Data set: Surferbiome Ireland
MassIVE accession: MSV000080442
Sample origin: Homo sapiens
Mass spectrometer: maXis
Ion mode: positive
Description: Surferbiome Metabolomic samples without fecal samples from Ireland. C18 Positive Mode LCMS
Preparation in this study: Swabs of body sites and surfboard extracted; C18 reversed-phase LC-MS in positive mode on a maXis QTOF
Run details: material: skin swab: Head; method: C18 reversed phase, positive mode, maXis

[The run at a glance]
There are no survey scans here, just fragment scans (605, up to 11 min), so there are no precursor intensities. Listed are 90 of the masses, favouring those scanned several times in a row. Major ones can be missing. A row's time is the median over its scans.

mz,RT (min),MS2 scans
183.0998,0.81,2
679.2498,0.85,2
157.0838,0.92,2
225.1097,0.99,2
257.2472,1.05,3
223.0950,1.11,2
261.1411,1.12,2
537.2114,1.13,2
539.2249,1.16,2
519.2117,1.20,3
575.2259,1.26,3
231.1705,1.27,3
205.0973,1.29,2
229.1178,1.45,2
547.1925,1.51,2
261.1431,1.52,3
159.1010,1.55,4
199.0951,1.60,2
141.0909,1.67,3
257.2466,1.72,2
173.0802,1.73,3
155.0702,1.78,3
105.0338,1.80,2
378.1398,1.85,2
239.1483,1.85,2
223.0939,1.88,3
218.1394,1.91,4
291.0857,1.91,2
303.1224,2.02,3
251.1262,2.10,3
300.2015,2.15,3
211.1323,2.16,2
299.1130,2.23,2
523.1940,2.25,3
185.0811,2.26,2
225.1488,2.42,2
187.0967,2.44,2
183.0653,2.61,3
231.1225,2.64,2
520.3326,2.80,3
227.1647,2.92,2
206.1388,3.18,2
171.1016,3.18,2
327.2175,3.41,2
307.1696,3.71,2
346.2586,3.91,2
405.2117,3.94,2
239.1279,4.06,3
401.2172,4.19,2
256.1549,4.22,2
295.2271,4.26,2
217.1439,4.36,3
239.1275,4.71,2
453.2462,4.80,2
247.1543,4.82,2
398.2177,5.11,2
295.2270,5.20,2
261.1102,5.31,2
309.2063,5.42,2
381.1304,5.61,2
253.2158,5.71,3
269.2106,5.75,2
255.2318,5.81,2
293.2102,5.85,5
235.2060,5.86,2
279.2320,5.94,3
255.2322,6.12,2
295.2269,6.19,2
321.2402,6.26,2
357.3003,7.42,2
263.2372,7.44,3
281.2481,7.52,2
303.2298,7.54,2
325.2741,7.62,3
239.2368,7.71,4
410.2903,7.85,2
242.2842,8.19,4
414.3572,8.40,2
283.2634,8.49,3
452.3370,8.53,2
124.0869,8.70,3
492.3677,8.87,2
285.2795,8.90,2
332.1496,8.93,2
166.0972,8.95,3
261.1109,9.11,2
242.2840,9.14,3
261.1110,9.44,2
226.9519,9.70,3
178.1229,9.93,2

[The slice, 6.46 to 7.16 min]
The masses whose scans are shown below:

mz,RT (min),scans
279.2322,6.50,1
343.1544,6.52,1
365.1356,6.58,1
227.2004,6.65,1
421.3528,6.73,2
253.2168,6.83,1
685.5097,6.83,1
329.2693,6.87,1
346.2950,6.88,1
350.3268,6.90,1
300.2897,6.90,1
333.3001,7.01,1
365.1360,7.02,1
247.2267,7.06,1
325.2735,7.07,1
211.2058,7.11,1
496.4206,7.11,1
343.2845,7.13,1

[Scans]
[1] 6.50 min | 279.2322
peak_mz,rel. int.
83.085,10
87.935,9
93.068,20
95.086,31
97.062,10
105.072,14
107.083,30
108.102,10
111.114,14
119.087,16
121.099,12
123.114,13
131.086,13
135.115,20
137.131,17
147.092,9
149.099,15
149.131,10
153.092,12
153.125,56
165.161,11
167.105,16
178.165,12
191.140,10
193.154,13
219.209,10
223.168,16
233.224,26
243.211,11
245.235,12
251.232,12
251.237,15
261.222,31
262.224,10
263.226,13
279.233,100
Ion formula C18H31O2+; adduct and structure open. This scan alone may not settle the call. Some main peaks are unassigned, so the spectrum may be mixed.

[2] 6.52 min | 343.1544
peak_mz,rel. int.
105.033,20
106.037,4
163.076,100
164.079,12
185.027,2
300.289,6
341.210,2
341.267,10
[M+H]+ of C20H22O5; a weak lead is Di(propylene glycol) dibenzoate, CC(COCC(C)OC(=O)c1ccccc1)OC(=O)c1ccccc1 or something close to it. This scan alone may not settle the call.
Peak formulas, by exact mass:
- 163.076 = C10H11O2+
- 105.033 = C7H5O+
Structure candidates for C20H22O5 [M+H]+, most likely first:
- Di(propylene glycol) dibenzoate, CC(COCC(C)OC(=O)c1ccccc1)OC(=O)c1ccccc1 0.39
- 3-(3-benzoyloxypropoxy)propyl benzoate, O=C(OCCCOCCCOC(=O)c1ccccc1)c1ccccc1 0.07
- 2-(2-benzoyloxypropoxy)propyl benzoate, CC(COC(=O)c1ccccc1)OCC(C)OC(=O)c1ccccc1 0.07
- something else 0.47

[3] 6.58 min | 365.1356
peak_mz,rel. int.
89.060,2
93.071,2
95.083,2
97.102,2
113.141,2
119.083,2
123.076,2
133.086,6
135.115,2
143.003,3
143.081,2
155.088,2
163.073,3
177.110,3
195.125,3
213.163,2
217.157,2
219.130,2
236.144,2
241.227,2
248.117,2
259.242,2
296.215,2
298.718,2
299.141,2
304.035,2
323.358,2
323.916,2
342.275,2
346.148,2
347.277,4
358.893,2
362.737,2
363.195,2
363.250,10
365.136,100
Ion formula C20H22NaO5+; adduct and structure open. This ion alone may not settle the call.

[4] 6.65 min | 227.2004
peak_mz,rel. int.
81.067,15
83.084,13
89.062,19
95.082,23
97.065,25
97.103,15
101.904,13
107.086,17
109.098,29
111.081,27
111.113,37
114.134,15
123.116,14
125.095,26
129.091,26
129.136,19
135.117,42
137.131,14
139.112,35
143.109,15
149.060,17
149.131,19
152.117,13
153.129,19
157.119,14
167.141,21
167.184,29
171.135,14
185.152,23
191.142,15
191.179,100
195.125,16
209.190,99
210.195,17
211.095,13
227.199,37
Ion formula C14H27O2+; adduct and structure open. This scan alone may not settle the call.

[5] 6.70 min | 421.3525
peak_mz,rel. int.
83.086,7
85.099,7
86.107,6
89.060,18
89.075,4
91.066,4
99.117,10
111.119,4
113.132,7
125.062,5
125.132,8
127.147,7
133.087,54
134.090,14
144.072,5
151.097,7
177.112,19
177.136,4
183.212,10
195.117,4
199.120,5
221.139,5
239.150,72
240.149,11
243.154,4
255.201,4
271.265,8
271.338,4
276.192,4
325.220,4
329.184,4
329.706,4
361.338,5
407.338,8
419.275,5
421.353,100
C23H49O6+; most likely C23H48O6 as [M+H]+. No structure assigned. Likely class: Organooxygen compounds.
Peak formulas, by exact mass:
- 421.353 = C23H49O6+ precursor
- 407.338 = C22H47O6+
- 271.265 = C17H35O2+
- 239.150 = C10H23O6+
- 183.212 = C13H27+
- 151.097 = C6H15O4+
- 127.147 = C9H19+
- 125.132 = C9H17+
- 113.132 = C8H17+
- 99.117 = C7H15+
- 83.086 = C6H11+
Structure candidates for C23H48O6 [M+H]+, most likely first:
- 2-[2-[2-[2-(2-tridecoxyethoxy)ethoxy]ethoxy]ethoxy]ethanol, CCCCCCCCCCCCCOCCOCCOCCOCCOCCO 0.46
- CC(C)CC(C)CC(C)CC(C)COCCOCCOCCOCCOCCO 0.04
- CC(C)CC(C)CCCC(C)CCOCCOCCOCCOCCOCCO 0.03
- something else 0.47

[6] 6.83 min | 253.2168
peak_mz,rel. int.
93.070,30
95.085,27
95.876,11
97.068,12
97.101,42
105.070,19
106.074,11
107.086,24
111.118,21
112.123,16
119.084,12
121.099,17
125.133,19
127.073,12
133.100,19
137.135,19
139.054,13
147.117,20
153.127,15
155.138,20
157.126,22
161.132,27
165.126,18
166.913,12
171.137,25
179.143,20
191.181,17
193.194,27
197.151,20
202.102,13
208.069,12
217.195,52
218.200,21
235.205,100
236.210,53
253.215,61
Ion formula C16H29O2+; adduct and structure open.

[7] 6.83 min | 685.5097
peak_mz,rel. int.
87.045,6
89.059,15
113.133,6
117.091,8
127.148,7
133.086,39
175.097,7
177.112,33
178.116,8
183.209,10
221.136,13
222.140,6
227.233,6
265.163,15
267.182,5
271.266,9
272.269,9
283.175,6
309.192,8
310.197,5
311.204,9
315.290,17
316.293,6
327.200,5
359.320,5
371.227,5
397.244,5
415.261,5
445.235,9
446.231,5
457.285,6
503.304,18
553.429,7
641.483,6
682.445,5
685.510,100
Ion formula probably C35H73O12+.
Peak formulas, by exact mass:
- 685.510 = C35H73O12+ precursor
- 641.483 = C33H69O11+
- 553.429 = C29H61O9+
- 503.304 = C22H47O12+
- 397.244 = C18H37O9+
- 371.227 = C16H35O9+
- 327.200 = C14H31O8+
- 315.290 = C19H39O3+
- 309.192 = C14H29O7+
- 283.175 = C12H27O7+
- 265.163 = C12H25O6+
- 177.112 = C8H17O4+
- 175.097 = C8H15O4+
- 133.086 = C6H13O3+
- 127.148 = C9H19+
- 117.091 = C6H13O2+
- 113.133 = C8H17+
- 89.059 = C4H9O2+
Structure candidates for C35H72O12 [M+H]+, most likely first:
- CCCCCCCCCCCCCOCCOCCOCCOCCOCCOCCOCCOCCOCCOCCOCCO 0.41
- something else 0.59

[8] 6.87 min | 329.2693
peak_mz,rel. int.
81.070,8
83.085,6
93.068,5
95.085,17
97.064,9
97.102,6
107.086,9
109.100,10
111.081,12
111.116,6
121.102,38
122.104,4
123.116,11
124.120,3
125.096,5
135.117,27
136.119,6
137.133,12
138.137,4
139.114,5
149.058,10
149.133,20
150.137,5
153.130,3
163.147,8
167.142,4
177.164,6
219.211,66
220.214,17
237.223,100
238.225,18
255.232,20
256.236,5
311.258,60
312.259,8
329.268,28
Ion formula C19H37O4+; adduct and structure open.
Peak formulas, by exact mass:
- 329.268 = C19H37O4+ precursor
- 311.258 = C19H35O3+
- 255.232 = C16H31O2+
- 237.223 = C16H29O+
- 219.211 = C16H27+
- 177.164 = C13H21+
- 167.142 = C11H19O+
- 163.147 = C12H19+
- 149.133 = C11H17+
- 137.133 = C10H17+
- 135.117 = C10H15+
- 125.096 = C8H13O+
- 111.116 = C8H15+
- 111.081 = C7H11O+
- 107.086 = C8H11+
- 97.102 = C7H13+
- 97.064 = C6H9O+
- 95.085 = C7H11+
- 83.085 = C6H11+
- 81.070 = C6H9+

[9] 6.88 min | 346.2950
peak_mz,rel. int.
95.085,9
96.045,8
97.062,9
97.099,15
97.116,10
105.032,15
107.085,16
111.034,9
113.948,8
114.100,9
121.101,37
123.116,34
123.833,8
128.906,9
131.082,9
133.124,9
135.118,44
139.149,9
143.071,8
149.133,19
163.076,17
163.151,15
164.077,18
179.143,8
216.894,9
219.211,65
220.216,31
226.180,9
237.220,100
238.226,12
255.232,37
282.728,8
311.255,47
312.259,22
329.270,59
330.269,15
Tentatively the lipid MG 16:1 (C19H36O4, [M+NH4]+).
Peak formulas, by exact mass:
- 329.270 = C19H37O4+
- 255.232 = C16H31O2+
- 237.220 = C16H29O+
- 219.211 = C16H27+
- 179.143 = C12H19O+
- 149.133 = C11H17+
- 123.116 = C9H15+
- 121.101 = C9H13+
- 107.085 = C8H11+
- 95.085 = C7H11+

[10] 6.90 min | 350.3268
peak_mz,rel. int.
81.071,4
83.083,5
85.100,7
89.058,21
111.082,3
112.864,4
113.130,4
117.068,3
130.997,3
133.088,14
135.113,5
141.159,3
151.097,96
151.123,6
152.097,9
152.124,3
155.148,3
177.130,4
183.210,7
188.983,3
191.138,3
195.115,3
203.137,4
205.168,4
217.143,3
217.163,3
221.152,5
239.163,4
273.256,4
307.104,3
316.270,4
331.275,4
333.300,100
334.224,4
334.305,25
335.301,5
[M+NH4]+ of C19H40O4; a weak lead is 2-[2-(2-tridecoxyethoxy)ethoxy]ethanol, CCCCCCCCCCCCCOCCOCCOCCO or something close to it. This scan alone may not settle the call.
Peak formulas, by exact mass:
- 333.300 = C19H41O4+
- 183.210 = C13H27+
- 151.097 = C6H15O4+

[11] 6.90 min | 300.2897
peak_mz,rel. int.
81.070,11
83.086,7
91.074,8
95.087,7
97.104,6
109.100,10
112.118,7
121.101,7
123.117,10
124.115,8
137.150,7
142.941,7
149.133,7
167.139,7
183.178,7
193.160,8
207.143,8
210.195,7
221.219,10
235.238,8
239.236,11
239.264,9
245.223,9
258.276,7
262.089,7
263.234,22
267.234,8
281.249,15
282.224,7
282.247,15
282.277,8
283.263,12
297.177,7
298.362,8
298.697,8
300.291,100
Ion formula probably C18H38NO2+.

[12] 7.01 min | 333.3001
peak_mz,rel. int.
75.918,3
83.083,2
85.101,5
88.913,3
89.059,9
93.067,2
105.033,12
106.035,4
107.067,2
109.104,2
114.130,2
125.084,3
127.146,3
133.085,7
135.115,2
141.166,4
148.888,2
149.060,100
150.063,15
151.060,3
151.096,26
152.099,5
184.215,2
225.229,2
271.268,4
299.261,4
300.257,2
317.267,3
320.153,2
Ion formula C19H41O4+; adduct and structure open. This scan alone may not settle the call.

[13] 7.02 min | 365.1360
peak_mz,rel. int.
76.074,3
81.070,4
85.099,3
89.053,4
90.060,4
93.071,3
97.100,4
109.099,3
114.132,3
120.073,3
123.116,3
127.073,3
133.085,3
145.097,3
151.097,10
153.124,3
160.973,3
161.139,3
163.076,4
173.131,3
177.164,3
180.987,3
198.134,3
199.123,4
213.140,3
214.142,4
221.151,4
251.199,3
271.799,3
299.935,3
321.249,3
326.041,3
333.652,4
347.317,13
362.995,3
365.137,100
Ion formula C20H22NaO5+; adduct and structure open. This ion alone may not settle the call.

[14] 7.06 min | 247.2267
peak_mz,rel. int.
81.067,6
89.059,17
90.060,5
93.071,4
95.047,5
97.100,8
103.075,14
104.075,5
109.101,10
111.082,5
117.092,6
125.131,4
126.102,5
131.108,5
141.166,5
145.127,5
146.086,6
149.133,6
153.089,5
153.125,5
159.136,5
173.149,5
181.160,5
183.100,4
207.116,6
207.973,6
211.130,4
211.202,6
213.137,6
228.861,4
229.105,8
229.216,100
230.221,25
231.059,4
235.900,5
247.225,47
Ion formula probably C14H31O3+.
Peak formulas, by exact mass:
- 247.225 = C14H31O3+ precursor
- 229.216 = C14H29O2+
- 149.133 = C11H17+
- 117.092 = C6H13O2+
- 109.101 = C8H13+
- 103.075 = C5H11O2+
- 97.100 = C7H13+
- 93.071 = C7H9+

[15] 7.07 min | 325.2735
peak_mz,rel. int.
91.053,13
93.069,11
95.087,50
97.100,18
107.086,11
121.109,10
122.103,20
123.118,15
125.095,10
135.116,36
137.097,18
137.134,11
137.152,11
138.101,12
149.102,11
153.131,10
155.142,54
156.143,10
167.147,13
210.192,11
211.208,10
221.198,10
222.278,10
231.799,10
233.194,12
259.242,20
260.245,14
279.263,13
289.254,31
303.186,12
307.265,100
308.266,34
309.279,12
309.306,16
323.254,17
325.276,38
Ion formula C20H37O3+; adduct and structure open.

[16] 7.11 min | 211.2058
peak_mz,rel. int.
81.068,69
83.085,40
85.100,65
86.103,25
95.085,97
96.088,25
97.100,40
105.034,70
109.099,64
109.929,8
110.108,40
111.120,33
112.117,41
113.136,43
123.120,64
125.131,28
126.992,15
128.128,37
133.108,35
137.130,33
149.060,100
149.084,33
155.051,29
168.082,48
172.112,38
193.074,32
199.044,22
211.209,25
Ion formula C14H27O+; adduct and structure open. This scan alone may not settle the call. Some main peaks are unassigned, so the spectrum may be mixed.

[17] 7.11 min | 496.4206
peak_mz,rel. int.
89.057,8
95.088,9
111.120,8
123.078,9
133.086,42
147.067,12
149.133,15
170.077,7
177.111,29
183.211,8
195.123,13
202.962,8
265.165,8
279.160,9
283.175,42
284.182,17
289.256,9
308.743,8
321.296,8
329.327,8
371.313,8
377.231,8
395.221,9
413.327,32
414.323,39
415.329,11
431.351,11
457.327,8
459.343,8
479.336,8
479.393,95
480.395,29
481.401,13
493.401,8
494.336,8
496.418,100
[M+NH4]+ of C26H54O7; a weak lead is 3,6,9,12,15,18-Hexaoxadotriacontan-1-ol, CCCCCCCCCCCCCCOCCOCCOCCOCCOCCOCCO or something close to it.
Peak formulas, by exact mass:
- 496.418 = C26H58NO7+ precursor
- 479.393 = C26H55O7+
- 283.175 = C12H27O7+
- 265.165 = C12H25O6+
- 195.123 = C8H19O5+
- 183.211 = C13H27+
- 149.133 = C11H17+

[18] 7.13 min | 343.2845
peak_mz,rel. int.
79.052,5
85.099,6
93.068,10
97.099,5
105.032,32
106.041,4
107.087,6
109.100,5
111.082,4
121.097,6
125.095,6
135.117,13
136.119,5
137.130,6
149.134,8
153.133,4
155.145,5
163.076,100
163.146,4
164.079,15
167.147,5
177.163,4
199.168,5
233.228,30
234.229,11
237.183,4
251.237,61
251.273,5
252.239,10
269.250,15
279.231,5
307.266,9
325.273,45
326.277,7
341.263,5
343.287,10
Ion formula C20H39O4+; adduct and structure open. This scan alone may not settle the call.

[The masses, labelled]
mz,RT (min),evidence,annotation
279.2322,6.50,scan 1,probably C18H31O2+ (the spectrum may be mixed)
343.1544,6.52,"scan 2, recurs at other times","tentatively Di(propylene glycol) dibenzoate or an isomer, C20H22O5 [M+H]+, usually a lab contaminant (perhaps background, or a peak's tail)"
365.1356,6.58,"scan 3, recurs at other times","probably C20H22NaO5+ (perhaps background, or a peak's tail)"
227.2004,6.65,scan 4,probably C14H27O2+
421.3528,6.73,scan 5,probably C23H48O6 [M+H]+
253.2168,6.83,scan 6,probably C16H29O2+
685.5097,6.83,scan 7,tentatively C35H73O12+
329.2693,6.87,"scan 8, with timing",probably [M+H]+ of the molecule that gives 346.2950 (tentatively MG 16:1)
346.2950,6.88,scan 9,"tentatively MG 16:1, C19H36O4 [M+NH4]+"
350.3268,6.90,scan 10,"tentatively 2-[2-(2-tridecoxyethoxy)ethoxy]ethanol or an isomer, C19H40O4 [M+NH4]+, usually a lab contaminant"
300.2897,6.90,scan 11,tentatively C18H38NO2+
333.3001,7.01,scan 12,probably C19H41O4+
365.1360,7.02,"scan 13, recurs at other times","probably C20H22NaO5+ (perhaps background, or a peak's tail)"
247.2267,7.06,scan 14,tentatively C14H31O3+
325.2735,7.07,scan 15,probably C20H37O3+
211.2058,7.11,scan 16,probably C14H27O+ (the spectrum may be mixed)
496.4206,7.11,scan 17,"tentatively 3,6,9,12,15,18-Hexaoxadotriacontan-1-ol or an isomer, C26H54O7 [M+NH4]+, usually a lab contaminant"
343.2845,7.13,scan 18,probably C20H39O4+

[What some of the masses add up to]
- At 6.88 min, 2 masses probably come from one molecule, tentatively MG 16:1 (C19H36O4): 346.2950 [M+NH4]+ and 329.2693 [M+H]+.